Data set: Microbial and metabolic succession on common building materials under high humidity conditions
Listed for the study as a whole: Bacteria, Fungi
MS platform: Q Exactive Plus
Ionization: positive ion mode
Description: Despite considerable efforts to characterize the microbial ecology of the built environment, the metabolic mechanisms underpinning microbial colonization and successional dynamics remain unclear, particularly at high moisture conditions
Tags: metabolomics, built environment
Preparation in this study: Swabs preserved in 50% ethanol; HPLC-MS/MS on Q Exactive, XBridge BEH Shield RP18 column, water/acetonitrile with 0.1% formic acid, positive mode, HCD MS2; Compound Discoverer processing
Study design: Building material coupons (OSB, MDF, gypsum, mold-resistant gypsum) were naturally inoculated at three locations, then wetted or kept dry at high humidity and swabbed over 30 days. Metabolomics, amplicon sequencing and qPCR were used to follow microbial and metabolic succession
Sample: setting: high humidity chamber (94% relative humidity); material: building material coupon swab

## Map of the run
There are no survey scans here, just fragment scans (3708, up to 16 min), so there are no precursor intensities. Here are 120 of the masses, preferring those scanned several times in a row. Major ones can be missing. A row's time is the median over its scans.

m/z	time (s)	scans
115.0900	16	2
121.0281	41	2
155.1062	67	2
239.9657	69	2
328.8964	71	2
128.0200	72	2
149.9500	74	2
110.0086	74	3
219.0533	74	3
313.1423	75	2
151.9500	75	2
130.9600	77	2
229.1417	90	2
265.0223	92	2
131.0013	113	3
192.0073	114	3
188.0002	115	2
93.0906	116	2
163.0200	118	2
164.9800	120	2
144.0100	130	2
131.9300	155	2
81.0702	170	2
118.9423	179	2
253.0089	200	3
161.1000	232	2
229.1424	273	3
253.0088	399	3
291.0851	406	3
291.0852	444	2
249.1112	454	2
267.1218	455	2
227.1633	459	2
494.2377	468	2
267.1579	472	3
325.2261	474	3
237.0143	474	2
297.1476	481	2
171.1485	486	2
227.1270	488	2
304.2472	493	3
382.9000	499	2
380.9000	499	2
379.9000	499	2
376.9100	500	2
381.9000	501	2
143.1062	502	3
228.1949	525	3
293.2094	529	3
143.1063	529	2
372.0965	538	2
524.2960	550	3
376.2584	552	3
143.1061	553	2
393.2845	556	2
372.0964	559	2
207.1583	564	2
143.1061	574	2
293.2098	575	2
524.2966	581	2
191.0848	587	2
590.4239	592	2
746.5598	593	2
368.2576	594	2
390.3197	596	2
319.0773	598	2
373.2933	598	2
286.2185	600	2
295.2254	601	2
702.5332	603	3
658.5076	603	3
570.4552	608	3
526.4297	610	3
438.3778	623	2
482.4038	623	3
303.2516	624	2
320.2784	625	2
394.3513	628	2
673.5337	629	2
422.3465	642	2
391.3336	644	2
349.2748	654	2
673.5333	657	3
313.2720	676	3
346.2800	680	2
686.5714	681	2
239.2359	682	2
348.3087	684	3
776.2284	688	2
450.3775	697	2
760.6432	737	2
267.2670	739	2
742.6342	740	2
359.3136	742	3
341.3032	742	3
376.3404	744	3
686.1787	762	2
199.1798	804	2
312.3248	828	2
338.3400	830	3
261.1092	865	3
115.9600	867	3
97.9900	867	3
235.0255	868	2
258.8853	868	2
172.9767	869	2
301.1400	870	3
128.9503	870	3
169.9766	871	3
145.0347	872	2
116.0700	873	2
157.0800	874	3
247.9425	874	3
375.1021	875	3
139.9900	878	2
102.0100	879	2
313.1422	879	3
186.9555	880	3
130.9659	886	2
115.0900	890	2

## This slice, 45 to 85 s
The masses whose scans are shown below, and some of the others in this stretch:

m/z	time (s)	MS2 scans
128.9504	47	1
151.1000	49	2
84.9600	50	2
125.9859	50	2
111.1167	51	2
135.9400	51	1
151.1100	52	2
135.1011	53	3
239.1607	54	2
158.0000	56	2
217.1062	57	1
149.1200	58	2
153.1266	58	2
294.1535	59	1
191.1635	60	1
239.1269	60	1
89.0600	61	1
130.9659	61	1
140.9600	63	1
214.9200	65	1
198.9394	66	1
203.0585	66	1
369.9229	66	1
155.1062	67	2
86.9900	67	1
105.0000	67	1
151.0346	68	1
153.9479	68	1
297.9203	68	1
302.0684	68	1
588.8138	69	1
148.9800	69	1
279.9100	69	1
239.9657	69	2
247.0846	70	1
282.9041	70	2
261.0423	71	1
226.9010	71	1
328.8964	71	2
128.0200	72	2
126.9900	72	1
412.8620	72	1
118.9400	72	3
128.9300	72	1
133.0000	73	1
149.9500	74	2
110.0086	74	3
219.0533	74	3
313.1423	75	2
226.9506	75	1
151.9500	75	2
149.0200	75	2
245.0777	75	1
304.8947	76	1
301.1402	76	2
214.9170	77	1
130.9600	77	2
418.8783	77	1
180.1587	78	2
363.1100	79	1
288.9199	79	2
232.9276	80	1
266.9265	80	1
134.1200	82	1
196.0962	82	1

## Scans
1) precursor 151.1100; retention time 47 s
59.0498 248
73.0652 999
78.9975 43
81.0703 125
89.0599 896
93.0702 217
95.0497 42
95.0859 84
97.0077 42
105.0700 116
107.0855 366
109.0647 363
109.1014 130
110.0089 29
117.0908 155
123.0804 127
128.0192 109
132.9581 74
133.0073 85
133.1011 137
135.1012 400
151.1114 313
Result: The ion is C10H15O+. Estimated probability 0.92.
Assigned peaks: 59.0498 C3H7O+ loss of C7H8 | 73.0652 C4H9O+ loss of C6H6 | 81.0703 C6H9+ loss of C4H6O | 93.0702 C7H9+ loss of C3H6O | 95.0497 C6H7O+ loss of C4H8 | 95.0859 C7H11+ loss of C3H4O | 105.0700 C8H9+ loss of C2H6O | 107.0855 C8H11+ loss of C2H4O | 109.0647 C7H9O+ loss of C3H6 | 109.1014 C8H13+ loss of C2H2O | 123.0804 C8H11O+ loss of C2H4 | 133.1011 C10H13+ loss of H2O | 151.1114 C10H15O+ precursor

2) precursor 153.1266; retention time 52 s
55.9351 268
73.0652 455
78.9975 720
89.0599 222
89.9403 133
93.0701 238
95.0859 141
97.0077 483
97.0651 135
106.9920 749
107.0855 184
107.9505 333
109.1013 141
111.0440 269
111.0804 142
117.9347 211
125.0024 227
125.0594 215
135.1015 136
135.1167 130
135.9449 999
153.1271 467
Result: Likely formula C10H16O ([M+H]+, ion C10H17O+). Some main peaks are unassigned, so the spectrum may be mixed.

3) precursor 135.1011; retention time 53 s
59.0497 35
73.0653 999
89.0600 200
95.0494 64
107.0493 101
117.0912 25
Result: [M+H]+ of C6H14O3, probably 2-(2-Ethoxyethoxy)ethanol, CCOCCOCCO. Estimated probability 0.80. Likely class: Organooxygen compounds.
Assigned peaks: 73.0653 C4H9O+ (piece *CCOCC) | 89.0600 C4H9O2+ loss of C2H6O
Ranked candidates for C6H14O3 [M+H]+: 2-(2-Ethoxyethoxy)ethanol, CCOCCOCCO, p=80% | not listed, p=20%

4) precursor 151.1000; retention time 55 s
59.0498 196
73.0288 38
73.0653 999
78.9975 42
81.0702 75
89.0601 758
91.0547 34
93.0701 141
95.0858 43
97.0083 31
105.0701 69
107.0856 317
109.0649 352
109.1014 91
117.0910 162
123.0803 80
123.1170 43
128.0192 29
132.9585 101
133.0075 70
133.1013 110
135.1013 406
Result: Low-mass fragments fit 109.1014 C8H13+, 107.0856 C8H11+, 105.0701 C8H9+, 93.0701 C7H9+, 81.0702 C6H9+. No confident formula. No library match.

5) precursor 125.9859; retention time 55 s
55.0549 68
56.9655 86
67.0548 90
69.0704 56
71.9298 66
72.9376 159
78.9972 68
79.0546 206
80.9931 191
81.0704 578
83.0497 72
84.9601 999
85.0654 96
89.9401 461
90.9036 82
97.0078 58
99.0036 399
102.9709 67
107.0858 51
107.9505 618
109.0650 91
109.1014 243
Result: Reads as inorganic or metal-containing ion. A better scan would help confirm this. Estimated probability 0.78.

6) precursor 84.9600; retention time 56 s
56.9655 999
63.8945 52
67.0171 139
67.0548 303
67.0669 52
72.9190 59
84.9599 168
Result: Precursor loses CO to 56.9655. No confident formula. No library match.

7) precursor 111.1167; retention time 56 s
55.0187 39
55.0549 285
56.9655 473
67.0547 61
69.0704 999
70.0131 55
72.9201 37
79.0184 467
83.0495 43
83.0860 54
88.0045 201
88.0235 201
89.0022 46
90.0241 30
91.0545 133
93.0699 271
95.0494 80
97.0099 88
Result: The ion is C8H15+. A better scan would help confirm this.

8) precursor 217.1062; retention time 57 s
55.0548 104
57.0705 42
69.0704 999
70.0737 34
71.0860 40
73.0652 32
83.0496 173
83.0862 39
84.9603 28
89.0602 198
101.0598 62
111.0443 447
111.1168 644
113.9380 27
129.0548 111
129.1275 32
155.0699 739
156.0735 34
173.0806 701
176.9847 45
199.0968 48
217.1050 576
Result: Likely formula C10H16O5 ([M+H]+, ion C10H17O5+). Estimated probability 0.88.
Assigned peaks: 55.0548 C4H7+ loss of C6H10O5 | 57.0705 C4H9+ loss of C6H8O5 | 69.0704 C5H9+ loss of C5H8O5 | 71.0860 C5H11+ loss of C5H6O5 | 83.0496 C5H7O+ loss of C5H10O4 | 89.0602 C4H9O2+ loss of C6H8O3 | 101.0598 C5H9O2+ loss of C5H8O3 | 111.0443 C6H7O2+ loss of C4H10O3 | 111.1168 C8H15+ loss of C2H2O5 | 129.0548 C6H9O3+ loss of C4H8O2 | 155.0699 C8H11O3+ loss of C2H6O2 | 173.0806 C8H13O4+ loss of C2H4O | 199.0968 C10H15O4+ loss of H2O | 217.1050 C10H17O5+ precursor

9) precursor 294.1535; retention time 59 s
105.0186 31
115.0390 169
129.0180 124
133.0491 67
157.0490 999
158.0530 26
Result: Triethyl citrate, C12H20O7, [M+NH4]+, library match (level 2). SMILES CCOC(=O)CC(O)(CC(=O)OCC)C(=O)OCC Stereochemistry is not determined. Belongs to Carboxylic acids and derivatives.
Assigned peaks: 105.0186 C3H5O4+ loss of C9H19NO3 | 115.0390 C5H7O3+ loss of C7H17NO4 | 129.0180 C5H5O4+ | 133.0491 C5H9O4+ loss of C7H15NO3 | 157.0490 C7H9O4+

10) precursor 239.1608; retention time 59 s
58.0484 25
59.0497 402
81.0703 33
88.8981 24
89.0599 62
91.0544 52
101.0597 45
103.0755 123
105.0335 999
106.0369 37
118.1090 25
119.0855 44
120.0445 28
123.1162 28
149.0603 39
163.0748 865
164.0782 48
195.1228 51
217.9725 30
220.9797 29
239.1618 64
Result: Ion formula probably C12H24NaO3+. Another ion of the same compound would help confirm this.

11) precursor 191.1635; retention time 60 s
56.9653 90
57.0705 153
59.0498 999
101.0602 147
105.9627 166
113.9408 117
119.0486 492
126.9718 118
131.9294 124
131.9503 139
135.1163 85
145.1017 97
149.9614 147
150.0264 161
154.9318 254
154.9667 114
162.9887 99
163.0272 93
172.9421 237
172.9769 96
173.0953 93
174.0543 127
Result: Ion formula probably C10H23O3+. Some main peaks are unassigned, so the spectrum may be mixed.

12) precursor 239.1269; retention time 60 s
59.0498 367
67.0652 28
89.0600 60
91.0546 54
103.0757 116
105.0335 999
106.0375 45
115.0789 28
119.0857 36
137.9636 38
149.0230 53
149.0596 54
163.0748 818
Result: Likely formula C13H18O4 ([M+H]+, ion C13H19O4+). Estimated probability 0.99.
Assigned peaks: 59.0498 C3H7O+ loss of C10H12O3 | 89.0600 C4H9O2+ loss of C9H10O2 | 91.0546 C7H7+ loss of C6H12O4 | 103.0757 C5H11O2+ loss of C8H8O2 | 105.0335 C7H5O+ loss of C6H14O3 | 149.0596 C9H9O2+ loss of C4H10O2 | 163.0748 C10H11O2+ loss of C3H8O2
Ranked candidates for C13H18O4 [M+H]+: 2-[2-(2-methoxyethoxy)ethoxy]-1-phenylethanone, COCCOCCOCC(=O)c1ccccc1, p=14% | 1-(2-hydroxypropoxy)propan-2-yl benzoate, CC(O)COCC(C)OC(=O)c1ccccc1, p=9% | not listed, p=77%

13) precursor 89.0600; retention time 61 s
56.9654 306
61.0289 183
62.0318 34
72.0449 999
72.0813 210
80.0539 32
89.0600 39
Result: Ion formula probably C4H9O2+. A better scan would help confirm this. Some main peaks are unassigned, so the spectrum may be mixed.

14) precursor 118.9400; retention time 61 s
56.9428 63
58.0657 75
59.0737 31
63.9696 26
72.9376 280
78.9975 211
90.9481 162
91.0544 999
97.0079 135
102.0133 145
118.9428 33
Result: No confident formula. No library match.

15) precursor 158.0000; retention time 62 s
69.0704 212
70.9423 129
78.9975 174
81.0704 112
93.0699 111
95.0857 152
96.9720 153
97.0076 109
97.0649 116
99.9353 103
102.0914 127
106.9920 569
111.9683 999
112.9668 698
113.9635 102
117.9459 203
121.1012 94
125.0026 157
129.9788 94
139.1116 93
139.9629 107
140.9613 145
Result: No confident formula. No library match.

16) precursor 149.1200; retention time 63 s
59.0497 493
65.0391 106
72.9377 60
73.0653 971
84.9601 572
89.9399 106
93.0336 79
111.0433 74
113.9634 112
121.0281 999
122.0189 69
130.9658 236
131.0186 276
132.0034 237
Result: No confident formula. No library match.

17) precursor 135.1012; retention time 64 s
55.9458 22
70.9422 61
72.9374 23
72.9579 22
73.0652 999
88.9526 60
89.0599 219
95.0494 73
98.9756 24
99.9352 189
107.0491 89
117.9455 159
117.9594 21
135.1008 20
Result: [M+H]+ of C6H14O3, probably 2-(2-Ethoxyethoxy)ethanol, CCOCCOCCO. Estimated probability 0.78. Likely class: Organooxygen compounds.
Assigned peaks: 73.0652 C4H9O+ (piece *CCOCC) | 89.0599 C4H9O2+ loss of C2H6O | 135.1008 C6H15O3+ precursor
Ranked candidates for C6H14O3 [M+H]+: 2-(2-Ethoxyethoxy)ethanol, CCOCCOCCO, p=78% | not listed, p=22%

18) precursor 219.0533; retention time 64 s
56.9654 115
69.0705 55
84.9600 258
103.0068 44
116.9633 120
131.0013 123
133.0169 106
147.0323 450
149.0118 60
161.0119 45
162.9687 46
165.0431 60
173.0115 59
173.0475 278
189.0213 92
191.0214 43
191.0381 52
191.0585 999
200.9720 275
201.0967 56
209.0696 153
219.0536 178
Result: Likely calcium adduct ion: CaC8H14NO2Na+. Estimated probability 0.74.

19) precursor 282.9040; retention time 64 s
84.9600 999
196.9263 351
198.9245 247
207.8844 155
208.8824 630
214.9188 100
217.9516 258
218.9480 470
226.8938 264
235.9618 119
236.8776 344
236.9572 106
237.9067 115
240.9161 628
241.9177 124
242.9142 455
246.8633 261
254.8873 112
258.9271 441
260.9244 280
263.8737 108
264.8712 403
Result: Reads as inorganic or metal-containing ion. Estimated probability 0.80.

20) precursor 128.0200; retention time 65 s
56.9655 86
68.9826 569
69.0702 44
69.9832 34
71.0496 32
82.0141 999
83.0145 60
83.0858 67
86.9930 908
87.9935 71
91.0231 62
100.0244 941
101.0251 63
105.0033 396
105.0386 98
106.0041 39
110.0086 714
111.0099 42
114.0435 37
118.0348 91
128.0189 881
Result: Likely magnesium adduct ion: MgC3H6NO3+. Estimated probability 0.56.

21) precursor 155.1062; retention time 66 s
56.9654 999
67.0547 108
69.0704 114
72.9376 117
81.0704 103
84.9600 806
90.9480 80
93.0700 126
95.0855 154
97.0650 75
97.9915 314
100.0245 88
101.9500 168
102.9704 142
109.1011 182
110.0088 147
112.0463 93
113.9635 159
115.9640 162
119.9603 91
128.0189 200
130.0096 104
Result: Likely formula C9H14O2 ([M+H]+, ion C9H15O2+). Some main peaks are unassigned, so the spectrum may be mixed.

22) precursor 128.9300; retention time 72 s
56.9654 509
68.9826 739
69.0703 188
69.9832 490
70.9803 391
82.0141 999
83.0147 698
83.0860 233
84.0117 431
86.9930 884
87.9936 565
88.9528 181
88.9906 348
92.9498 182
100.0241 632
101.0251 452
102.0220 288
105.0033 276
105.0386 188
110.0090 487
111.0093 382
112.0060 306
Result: No confident formula. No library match.

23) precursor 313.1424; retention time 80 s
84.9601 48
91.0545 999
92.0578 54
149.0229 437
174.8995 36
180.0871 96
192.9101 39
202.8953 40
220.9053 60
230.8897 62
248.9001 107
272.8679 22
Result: Benzyl butyl phthalate, CCCCOC(=O)c1ccccc1C(=O)OCc1ccccc1 or a close isomer (C19H20O4, [M+H]+). Estimated probability 0.97. Likely class: Benzene and substituted derivatives.
Assigned peaks: 91.0545 C7H7+ | 149.0229 C8H5O3+ loss of C11H16O
Ranked candidates for C19H20O4 [M+H]+: Benzyl butyl phthalate, CCCCOC(=O)c1ccccc1C(=O)OCc1ccccc1, p=47% | not listed, p=53%

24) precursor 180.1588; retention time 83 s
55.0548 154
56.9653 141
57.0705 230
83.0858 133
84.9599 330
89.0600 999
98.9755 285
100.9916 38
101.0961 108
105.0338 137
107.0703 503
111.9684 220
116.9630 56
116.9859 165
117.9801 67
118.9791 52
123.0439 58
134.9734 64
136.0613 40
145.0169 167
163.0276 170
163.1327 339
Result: The ion is C8H22NO3+. Estimated probability 0.94.
Assigned peaks: 55.0548 C4H7+ | 57.0705 C4H9+ | 83.0858 C6H11+ | 89.0600 C4H9O2+ | 101.0961 C6H13O+ | 107.0703 C4H11O3+ loss of C4H11N | 163.1327 C8H19O3+ loss of NH3

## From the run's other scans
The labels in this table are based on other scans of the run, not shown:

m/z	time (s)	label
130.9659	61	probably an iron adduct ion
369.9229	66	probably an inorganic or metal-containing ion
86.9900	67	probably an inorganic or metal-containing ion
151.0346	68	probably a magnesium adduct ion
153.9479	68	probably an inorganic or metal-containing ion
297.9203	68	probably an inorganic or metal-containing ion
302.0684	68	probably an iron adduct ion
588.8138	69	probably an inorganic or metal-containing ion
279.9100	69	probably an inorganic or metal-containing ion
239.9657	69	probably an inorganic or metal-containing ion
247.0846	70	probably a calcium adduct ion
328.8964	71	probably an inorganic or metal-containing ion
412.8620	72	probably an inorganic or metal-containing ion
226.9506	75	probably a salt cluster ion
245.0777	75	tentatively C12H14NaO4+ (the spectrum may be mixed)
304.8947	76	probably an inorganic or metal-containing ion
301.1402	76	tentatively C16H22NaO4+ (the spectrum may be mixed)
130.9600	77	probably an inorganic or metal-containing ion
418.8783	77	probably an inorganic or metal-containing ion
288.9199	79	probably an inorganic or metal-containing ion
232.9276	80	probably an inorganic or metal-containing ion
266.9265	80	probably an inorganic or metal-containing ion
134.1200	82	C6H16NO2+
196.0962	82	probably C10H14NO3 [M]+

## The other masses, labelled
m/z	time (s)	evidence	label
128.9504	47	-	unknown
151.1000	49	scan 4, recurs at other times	unknown (perhaps background, or a peak's tail)
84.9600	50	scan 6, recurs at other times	unknown (perhaps background, or a peak's tail)
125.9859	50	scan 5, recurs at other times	probably an inorganic or metal-containing ion (perhaps background, or a peak's tail)
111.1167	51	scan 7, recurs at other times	probably C8H15+ (perhaps background, or a peak's tail)
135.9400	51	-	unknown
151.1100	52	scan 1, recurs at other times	C10H15O+ (perhaps background, or a peak's tail)
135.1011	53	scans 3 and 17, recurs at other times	likely 2-(2-Ethoxyethoxy)ethanol, C6H14O3 [M+H]+, usually a lab contaminant (perhaps background, or a peak's tail)
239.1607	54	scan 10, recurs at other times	tentatively C12H24NaO3+ (perhaps background, or a peak's tail)
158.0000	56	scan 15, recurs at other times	unknown (perhaps background, or a peak's tail)
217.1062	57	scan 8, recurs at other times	probably C10H16O5 [M+H]+ (perhaps background, or a peak's tail)
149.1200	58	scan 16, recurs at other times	unknown (perhaps background, or a peak's tail)
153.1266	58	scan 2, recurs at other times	probably C10H16O [M+H]+ (the spectrum may be mixed) (perhaps background, or a peak's tail)
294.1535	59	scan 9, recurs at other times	putatively Triethyl citrate, C12H20O7 [M+NH4]+, usually a lab contaminant (perhaps background, or a peak's tail)
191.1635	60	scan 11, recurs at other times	tentatively C10H23O3+ (the spectrum may be mixed) (perhaps background, or a peak's tail)
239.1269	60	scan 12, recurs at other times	probably C13H18O4 [M+H]+ (perhaps background, or a peak's tail)
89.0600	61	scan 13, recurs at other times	tentatively C4H9O2+ (the spectrum may be mixed) (perhaps background, or a peak's tail)
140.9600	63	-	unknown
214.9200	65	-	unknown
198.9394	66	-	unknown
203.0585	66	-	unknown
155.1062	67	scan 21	probably C9H14O2 [M+H]+ (the spectrum may be mixed)
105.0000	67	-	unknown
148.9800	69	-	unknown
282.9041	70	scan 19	probably an inorganic or metal-containing ion
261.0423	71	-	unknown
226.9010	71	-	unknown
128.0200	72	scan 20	probably a magnesium adduct ion
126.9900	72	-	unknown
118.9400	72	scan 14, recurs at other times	unknown (perhaps background, or a peak's tail)
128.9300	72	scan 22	unknown
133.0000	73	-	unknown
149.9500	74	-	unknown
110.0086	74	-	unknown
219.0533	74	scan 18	probably a calcium adduct ion
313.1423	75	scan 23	Benzyl butyl phthalate or an isomer, C19H20O4 [M+H]+, usually a lab contaminant
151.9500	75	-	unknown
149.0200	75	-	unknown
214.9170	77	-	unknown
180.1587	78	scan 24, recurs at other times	C8H22NO3+ (perhaps background, or a peak's tail)
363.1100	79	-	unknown